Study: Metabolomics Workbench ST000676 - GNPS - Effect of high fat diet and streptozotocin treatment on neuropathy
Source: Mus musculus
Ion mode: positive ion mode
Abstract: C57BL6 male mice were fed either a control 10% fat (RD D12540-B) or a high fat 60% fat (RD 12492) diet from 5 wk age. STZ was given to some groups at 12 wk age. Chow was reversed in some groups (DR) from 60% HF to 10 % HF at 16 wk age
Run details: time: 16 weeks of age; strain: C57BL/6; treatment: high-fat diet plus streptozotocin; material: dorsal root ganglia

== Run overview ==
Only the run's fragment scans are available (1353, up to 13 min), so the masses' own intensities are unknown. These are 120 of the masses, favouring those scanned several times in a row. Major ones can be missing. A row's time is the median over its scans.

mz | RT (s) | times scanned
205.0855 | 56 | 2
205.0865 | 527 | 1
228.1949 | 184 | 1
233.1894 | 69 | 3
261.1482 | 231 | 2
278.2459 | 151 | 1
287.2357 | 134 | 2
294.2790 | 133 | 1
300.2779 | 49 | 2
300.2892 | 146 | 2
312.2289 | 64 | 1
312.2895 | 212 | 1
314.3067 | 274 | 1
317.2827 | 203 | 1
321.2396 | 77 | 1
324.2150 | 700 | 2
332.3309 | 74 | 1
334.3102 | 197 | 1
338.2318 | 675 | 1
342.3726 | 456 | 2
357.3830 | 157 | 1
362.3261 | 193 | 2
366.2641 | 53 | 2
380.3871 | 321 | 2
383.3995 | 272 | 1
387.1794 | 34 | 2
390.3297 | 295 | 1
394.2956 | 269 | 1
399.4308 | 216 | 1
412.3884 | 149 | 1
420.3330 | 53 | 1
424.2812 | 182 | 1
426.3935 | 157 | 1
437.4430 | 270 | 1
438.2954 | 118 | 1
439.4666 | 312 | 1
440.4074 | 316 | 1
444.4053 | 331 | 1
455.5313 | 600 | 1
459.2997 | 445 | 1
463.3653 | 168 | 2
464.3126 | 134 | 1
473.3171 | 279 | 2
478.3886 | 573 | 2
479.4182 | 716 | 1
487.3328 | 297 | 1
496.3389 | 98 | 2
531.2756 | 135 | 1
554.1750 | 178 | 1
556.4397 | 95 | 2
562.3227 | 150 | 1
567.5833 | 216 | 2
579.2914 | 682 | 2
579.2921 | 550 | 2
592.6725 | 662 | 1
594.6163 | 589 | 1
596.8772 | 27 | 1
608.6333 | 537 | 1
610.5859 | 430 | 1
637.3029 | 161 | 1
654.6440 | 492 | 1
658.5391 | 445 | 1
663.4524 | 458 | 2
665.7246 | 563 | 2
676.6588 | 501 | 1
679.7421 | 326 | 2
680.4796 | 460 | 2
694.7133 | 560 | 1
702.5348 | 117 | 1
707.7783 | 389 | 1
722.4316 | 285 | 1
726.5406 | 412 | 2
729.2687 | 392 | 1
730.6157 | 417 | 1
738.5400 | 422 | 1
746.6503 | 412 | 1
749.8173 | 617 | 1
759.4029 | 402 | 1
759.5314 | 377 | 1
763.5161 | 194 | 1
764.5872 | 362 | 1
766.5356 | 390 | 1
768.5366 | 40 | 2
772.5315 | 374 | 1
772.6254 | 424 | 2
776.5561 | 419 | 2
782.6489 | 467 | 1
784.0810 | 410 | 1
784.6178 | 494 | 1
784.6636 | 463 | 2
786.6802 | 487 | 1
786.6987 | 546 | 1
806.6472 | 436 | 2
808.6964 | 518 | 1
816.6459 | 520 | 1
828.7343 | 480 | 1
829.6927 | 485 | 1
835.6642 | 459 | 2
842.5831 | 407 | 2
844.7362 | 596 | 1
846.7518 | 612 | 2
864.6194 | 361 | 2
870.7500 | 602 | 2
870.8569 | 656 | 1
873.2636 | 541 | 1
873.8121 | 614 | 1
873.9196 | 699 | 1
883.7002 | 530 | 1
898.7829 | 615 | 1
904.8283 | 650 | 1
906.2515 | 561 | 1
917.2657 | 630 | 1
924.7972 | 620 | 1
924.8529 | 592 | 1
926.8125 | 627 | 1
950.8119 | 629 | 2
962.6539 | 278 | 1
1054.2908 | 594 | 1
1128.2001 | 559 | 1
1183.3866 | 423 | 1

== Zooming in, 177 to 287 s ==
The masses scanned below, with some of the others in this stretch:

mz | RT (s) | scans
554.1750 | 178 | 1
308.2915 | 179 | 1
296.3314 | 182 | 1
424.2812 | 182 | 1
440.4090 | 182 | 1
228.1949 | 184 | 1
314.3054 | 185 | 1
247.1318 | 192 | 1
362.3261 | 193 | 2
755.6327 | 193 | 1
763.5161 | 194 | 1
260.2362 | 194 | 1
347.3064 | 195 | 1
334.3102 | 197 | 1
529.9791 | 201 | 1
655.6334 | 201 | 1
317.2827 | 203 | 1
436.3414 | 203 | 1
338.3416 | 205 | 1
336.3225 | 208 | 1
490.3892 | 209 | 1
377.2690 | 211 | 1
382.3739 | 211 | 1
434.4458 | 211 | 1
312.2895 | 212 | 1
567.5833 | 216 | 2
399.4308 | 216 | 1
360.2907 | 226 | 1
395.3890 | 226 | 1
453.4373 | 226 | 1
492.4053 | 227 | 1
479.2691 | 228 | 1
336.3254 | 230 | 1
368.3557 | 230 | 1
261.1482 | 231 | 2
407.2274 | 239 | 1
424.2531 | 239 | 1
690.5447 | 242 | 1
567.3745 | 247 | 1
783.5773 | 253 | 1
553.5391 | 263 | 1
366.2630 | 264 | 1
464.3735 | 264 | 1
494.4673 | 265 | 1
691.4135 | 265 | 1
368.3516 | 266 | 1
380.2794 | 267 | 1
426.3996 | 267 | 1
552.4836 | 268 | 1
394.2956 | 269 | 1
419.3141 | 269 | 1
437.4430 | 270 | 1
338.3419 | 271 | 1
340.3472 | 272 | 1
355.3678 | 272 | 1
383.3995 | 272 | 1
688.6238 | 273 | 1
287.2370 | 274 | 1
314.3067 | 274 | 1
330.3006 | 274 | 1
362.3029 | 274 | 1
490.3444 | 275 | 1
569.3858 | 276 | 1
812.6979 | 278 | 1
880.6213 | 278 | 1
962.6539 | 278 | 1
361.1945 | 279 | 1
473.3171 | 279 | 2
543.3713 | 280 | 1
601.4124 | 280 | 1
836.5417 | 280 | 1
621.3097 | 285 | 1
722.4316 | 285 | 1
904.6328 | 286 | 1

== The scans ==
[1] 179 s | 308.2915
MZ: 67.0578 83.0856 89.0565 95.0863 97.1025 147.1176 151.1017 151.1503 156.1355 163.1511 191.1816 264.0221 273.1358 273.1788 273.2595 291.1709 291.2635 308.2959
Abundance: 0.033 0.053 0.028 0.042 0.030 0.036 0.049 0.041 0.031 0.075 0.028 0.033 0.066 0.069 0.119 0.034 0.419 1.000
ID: Tentative composition C20H38NO+. This scan alone may not settle the call.

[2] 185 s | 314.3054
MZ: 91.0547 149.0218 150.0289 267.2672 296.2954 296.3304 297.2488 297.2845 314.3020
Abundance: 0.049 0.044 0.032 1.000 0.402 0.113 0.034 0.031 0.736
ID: Ion C19H40NO2+, likely [M+H]+ of C19H39NO2; structure open. Confidence 0.92.
Peaks:
  91.0547: C7H7+
  267.2672: C18H35O+ (loss of CH5NO)
  296.2954: C19H38NO+ (loss of H2O)
  314.3020: C19H40NO2+ precursor

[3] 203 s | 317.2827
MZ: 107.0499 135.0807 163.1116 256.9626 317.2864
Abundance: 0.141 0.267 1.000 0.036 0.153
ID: Tentative composition C22H37O+. Confidence 0.75.
Peaks:
  107.0499: C7H7O+
  135.0807: C9H11O+
  163.1116: C11H15O+
  317.2864: C22H37O+ precursor

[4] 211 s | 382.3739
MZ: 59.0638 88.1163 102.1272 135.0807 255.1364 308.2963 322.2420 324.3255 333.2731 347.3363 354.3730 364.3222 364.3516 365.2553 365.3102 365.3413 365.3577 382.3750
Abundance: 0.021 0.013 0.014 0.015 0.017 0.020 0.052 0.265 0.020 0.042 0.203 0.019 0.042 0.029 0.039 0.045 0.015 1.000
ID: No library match. Formula: undetermined. Mass differences fit H2O + NH3 to 347.3363. Low-mass fragments fit 102.1272 C6H16N+.

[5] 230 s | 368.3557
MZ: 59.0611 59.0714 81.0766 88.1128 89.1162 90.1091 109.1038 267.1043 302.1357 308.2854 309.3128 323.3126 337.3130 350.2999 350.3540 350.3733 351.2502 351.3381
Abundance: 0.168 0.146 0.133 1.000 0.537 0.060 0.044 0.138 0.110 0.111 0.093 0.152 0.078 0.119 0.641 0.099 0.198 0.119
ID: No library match. Formula: undetermined. Low-mass fragments fit 88.1128 C5H14N+, 59.0611 C2H7N2+.

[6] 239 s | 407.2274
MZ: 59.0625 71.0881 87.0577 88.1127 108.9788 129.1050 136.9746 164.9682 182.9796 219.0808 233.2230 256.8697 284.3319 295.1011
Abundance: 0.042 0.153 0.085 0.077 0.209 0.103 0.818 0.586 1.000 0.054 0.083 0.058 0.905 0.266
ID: Tentative composition C20H39O4S2+.

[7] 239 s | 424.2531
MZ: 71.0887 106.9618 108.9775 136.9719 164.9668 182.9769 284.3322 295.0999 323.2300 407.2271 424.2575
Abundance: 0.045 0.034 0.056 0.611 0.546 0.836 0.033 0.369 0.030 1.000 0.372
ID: Ion C20H42NO4S2+, likely [M+NH4]+ of C20H38O4S2; structure open. Confidence 0.95.
Peaks:
  108.9775: C2H5OS2+
  136.9719: C3H5O2S2+
  164.9668: C4H5O3S2+
  182.9769: C4H7O4S2+
  407.2271: C20H39O4S2+ (loss of NH3)
  424.2575: C20H42NO4S2+ precursor
Candidates for C20H38O4S2 [M+NH4]+, with the chance of each:
  CCCCC(CC)COC(=O)CSSCC(=O)OCC(CC)CCCC 0.29
  CC(C)CCCCCOC(=O)CSSCC(=O)OCCCCCC(C)C 0.14
  octyl 2-[(2-octoxy-2-oxoethyl)disulfanyl]acetate, CCCCCCCCOC(=O)CSSCC(=O)OCCCCCCCC 0.07
  CCCCC(C)CCOC(=O)CSSCC(=O)OCCC(C)CCCC 0.04
  CC(C)CCC(C)COC(=O)CSSCC(=O)OCC(C)CCC(C)C 0.03
  something else 0.43

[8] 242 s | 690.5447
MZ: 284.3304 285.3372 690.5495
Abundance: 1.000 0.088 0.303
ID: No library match. Tentative formulas, best first: C45H72NO4+ 0.11.

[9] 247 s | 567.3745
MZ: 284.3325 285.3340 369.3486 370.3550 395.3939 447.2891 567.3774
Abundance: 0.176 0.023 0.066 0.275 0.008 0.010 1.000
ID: Tentative composition C29H56N2NaO5S+. Another ion of the same compound would help confirm this. Confidence 0.61.
Peaks:
  284.3325: C19H42N+
  567.3774: C29H56N2NaO5S+ precursor

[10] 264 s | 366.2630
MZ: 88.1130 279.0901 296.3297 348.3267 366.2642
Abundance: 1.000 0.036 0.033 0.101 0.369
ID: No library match. Tentative formulas, best first: C21H36NO4+ 0.55. Low-mass fragments fit 88.1130 C5H14N+.

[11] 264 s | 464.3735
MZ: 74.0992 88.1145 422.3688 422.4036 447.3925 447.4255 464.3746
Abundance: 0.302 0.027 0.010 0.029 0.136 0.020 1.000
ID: Tentative composition C28H50NO4+. This scan alone may not settle the call.

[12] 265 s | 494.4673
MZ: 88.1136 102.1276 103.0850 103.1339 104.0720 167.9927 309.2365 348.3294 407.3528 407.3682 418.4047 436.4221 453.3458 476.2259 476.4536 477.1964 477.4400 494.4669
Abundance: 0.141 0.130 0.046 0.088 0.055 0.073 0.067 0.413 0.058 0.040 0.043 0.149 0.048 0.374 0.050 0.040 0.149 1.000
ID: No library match. Formula: undetermined. Mass differences fit NH3 to 477.4400. Low-mass fragments fit 102.1276 C6H16N+.

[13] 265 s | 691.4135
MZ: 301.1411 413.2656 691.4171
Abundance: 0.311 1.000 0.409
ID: Tentative composition C40H60NaO8+. This scan alone may not settle the call. Confidence 0.86.

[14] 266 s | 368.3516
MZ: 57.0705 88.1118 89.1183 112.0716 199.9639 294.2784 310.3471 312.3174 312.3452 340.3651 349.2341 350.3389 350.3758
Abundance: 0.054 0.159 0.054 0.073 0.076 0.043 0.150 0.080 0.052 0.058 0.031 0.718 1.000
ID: Ion C23H46NO2+, likely [M+H]+ of C23H45NO2; structure open. Confidence 0.87.
Peaks:
  57.0705: C4H9+
  88.1118: C5H14N+
  294.2784: C19H36NO+ (loss of C4H10O)
  310.3471: C21H44N+ (loss of C2H2O2)
  350.3389: C23H44NO+ (loss of H2O)
Candidates for C23H45NO2 [M+H]+, with the chance of each:
  CCCCCCC(O)CCCCCCCCCCC(=O)N1CCCCC1 (in silico) 0.06
  CCCCCCCCCCCCCCCC(O)CC(=O)N1CCCCC1 (in silico) 0.03
  something else 0.91

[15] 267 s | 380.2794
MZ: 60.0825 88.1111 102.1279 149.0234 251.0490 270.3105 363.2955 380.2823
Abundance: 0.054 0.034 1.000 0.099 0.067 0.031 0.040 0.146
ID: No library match. Tentative formulas, best first: C22H38NO4+ 0.71. Top candidate: [M+H]+ of C22H37NO4. If C22H38NO4+: assigned product ions: 149.0234 C8H5O3+, 102.1279 C6H16N+.

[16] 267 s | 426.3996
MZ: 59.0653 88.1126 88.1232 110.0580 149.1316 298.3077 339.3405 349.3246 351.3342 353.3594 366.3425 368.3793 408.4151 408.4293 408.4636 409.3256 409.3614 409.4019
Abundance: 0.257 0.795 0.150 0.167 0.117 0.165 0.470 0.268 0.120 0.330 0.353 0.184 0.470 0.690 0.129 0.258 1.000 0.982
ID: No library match. Formula: undetermined. Low-mass fragments fit 88.1126 C5H14N+.

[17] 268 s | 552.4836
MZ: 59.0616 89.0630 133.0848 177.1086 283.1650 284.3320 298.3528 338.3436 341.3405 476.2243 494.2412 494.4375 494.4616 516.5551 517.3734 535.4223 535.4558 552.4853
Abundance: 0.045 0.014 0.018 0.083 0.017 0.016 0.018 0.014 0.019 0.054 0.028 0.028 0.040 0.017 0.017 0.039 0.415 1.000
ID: Ion C30H66NO7+, likely [M+NH4]+ of C30H62O7; structure open. This scan alone may not settle the call. Confidence 0.86.
Peaks:
  535.4558: C30H63O7+ (loss of NH3)
  552.4853: C30H66NO7+ precursor
Candidates for C30H62O7 [M+NH4]+, with the chance of each:
  CCCCCCCCCCCCCCCCCCOCCOCCOCCOCCOCCOCCO 0.39
  something else 0.61

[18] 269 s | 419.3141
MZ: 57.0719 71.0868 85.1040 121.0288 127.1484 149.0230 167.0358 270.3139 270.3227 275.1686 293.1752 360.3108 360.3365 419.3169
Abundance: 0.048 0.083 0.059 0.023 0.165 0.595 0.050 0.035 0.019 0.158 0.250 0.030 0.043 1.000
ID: Ion C26H43O4+, likely [M+H]+ of C26H42O4; structure open. Confidence 0.82. Likely class: Benzene and substituted derivatives. This scan alone may not settle the call.
Peaks:
  127.1484: C9H19+
  149.0230: C8H5O3+
  293.1752: C17H25O4+
  419.3169: C26H43O4+ precursor
Candidates for C26H42O4 [M+H]+, with the chance of each:
  Diisononyl phthalate, CC(C)CCCCCCOC(=O)c1ccccc1C(=O)OCCCCCCC(C)C 0.25
  Bis(3,5,5-trimethylhexyl) phthalate, CC(CCOC(=O)c1ccccc1C(=O)OCCC(C)CC(C)(C)C)CC(C)(C)C 0.04
  bis(4,5-dimethylheptyl) benzene-1,2-dicarboxylate, CCC(C)C(C)CCCOC(=O)c1ccccc1C(=O)OCCCC(C)C(C)CC 0.04
  something else 0.67

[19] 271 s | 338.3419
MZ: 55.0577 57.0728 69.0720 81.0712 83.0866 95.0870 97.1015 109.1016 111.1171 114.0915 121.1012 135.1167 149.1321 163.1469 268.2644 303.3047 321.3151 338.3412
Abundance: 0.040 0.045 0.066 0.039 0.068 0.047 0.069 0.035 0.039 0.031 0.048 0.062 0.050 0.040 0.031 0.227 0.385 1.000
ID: The ion is C22H44NO+. Confidence 1.00. Likely class: Fatty Acyls.
Peaks:
  83.0866: C6H11+
  97.1015: C7H13+
  109.1016: C8H13+
  111.1171: C8H15+
  114.0915: C6H12NO+
  121.1012: C9H13+
  135.1167: C10H15+
  149.1321: C11H17+
  163.1469: C12H19+
  268.2644: C17H34NO+ (loss of C5H10)
  303.3047: C22H39+ (loss of H2O + NH3)
  321.3151: C22H41O+ (loss of NH3)
  338.3412: C22H44NO+ precursor

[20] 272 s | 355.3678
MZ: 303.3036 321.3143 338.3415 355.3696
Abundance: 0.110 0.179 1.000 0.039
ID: Tentative composition C22H47N2O+. Confidence 0.81.
Peaks:
  338.3415: C22H44NO+ (loss of NH3)
  355.3696: C22H47N2O+ precursor

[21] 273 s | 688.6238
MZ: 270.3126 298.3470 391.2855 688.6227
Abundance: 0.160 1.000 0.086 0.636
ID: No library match. Tentative formulas, best first: C44H82NO4+ 0.52. If C44H82NO4+: peaks explained: 391.2855 C24H39O4+, 298.3470 C20H44N+.

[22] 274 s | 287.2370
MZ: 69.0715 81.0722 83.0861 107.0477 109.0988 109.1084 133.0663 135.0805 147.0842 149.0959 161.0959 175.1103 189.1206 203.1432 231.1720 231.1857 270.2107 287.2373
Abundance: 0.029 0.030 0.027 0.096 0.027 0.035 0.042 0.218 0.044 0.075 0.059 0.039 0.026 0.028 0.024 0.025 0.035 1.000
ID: Tentative composition C20H31O+. This scan alone may not settle the call. Confidence 0.86.
Peaks:
  83.0861: C6H11+
  135.0805: C9H11O+
  149.0959: C10H13O+
  161.0959: C11H13O+
  175.1103: C12H15O+
  203.1432: C14H19O+ (loss of C6H12)
  287.2373: C20H31O+ precursor

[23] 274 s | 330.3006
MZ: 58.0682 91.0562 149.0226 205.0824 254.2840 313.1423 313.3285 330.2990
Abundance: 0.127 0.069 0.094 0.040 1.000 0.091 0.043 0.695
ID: Tentative composition C19H40NO3+. Confidence 0.54.
Peaks:
  254.2840: C17H36N+ (loss of C2H4O3)
  330.2990: C19H40NO3+ precursor

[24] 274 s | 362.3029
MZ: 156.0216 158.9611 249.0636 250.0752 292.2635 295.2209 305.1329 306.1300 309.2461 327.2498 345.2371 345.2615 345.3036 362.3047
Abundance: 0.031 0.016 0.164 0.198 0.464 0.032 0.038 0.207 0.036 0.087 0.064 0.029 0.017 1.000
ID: Tentative composition C21H41NNaO2+. Another ion of the same compound would help confirm this.

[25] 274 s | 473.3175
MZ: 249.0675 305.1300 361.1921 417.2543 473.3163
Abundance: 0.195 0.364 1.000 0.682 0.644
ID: Tentative composition C29H46O3P+. Confidence 0.72. Likely class: Benzene and substituted derivatives.
Peaks:
  249.0675: C13H14O3P+
  305.1300: C17H22O3P+
  361.1921: C21H30O3P+
  417.2543: C25H38O3P+ (loss of C4H8)
  473.3163: C29H46O3P+ precursor

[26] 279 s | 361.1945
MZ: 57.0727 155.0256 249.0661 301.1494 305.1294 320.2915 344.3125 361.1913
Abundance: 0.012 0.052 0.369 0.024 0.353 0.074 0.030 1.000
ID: Ion C21H30O3P+, likely [M+H]+ of C21H29O3P; structure open. Confidence 0.95. Likely class: Benzene and substituted derivatives.
Peaks:
  249.0661: C13H14O3P+
  305.1294: C17H22O3P+ (loss of C4H8)
  361.1913: C21H30O3P+ precursor

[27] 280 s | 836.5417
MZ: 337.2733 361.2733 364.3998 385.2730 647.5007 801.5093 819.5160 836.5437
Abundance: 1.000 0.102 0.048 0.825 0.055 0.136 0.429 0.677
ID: Ion C46H79NO10P+, likely [M+NH4]+ of C46H75O10P; structure open. Confidence 0.99. Likely class: Glycerophospholipids.
Peaks:
  337.2733: C21H37O3+
  361.2733: C23H37O3+
  801.5093: C46H74O9P+ (loss of H2O + NH3)
  819.5160: C46H76O10P+ (loss of NH3)
  836.5437: C46H79NO10P+ precursor

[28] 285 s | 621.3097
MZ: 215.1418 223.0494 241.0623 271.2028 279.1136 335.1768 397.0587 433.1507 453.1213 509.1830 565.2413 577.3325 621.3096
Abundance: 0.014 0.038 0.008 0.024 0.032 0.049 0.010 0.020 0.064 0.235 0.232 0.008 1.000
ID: Ion C33H51O7P2+, likely [M+H]+ of C33H50O7P2; structure open. Confidence 0.92. Likely class: Benzene and substituted derivatives.
Peaks:
  215.1418: C15H19O+
  223.0494: C4H17O6P2+
  397.0587: C17H19O7P2+
  433.1507: C19H31O7P2+
  453.1213: C21H27O7P2+
  509.1830: C25H35O7P2+
  621.3096: C33H51O7P2+ precursor

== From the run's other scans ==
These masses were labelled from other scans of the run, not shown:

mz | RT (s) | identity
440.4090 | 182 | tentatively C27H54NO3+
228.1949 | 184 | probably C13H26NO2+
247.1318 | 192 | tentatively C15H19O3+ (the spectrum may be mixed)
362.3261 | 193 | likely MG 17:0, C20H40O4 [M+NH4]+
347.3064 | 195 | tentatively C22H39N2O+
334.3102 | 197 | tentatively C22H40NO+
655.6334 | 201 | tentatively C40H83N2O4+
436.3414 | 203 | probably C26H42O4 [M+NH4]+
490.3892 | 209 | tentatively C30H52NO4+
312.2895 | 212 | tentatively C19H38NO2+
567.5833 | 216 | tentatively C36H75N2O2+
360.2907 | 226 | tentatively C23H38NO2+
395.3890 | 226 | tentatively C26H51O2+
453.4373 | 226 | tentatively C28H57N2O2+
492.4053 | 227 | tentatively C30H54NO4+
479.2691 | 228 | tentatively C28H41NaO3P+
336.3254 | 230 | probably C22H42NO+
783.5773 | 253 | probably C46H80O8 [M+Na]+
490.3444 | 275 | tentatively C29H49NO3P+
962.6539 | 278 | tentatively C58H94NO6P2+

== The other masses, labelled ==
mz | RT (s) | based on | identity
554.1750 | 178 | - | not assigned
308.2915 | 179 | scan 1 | tentatively C20H38NO+
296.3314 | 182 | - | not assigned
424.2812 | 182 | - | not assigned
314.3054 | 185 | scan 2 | probably C19H39NO2 [M+H]+
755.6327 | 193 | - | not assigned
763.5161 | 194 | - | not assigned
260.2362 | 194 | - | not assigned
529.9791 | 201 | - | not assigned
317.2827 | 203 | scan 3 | tentatively C22H37O+
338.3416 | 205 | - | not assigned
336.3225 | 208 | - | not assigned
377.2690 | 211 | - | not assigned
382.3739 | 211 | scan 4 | not assigned
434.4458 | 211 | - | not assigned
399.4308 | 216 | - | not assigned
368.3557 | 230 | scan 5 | not assigned
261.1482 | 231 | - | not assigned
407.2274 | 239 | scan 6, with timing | probably [M+H]+ of the molecule that gives 424.2531 (C20H38O4S2)
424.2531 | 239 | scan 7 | probably C20H38O4S2 [M+NH4]+
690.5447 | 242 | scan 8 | not assigned
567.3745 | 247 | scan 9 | tentatively C29H56N2NaO5S+
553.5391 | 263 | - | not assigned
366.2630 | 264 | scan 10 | not assigned
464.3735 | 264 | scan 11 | tentatively C28H50NO4+
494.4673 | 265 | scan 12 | not assigned
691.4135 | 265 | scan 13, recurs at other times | tentatively C40H60NaO8+ (perhaps background, or a peak's tail)
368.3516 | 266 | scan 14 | probably C23H45NO2 [M+H]+
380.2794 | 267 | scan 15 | not assigned
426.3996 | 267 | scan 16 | not assigned
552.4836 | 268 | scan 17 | probably C30H62O7 [M+NH4]+
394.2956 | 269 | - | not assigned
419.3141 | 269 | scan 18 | probably C26H42O4 [M+H]+
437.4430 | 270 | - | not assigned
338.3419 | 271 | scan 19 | C22H44NO+
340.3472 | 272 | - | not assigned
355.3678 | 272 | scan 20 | tentatively C22H47N2O+
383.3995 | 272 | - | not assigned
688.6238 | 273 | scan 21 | not assigned
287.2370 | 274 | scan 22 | tentatively C20H31O+
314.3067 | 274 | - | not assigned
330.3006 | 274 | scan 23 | tentatively C19H40NO3+
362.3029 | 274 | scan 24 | tentatively C21H41NNaO2+
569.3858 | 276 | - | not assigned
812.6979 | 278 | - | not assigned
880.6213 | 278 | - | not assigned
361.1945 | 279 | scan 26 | probably C21H29O3P [M+H]+
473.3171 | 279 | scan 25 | tentatively C29H46O3P+
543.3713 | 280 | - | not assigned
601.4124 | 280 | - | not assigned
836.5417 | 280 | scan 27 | probably C46H75O10P [M+NH4]+
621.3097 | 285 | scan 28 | probably C33H50O7P2 [M+H]+
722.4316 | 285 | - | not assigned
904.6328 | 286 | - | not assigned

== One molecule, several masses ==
- At 239 s, 2 masses probably come from one molecule, C20H38O4S2: 424.2531 [M+NH4]+ and 407.2274 [M+H]+.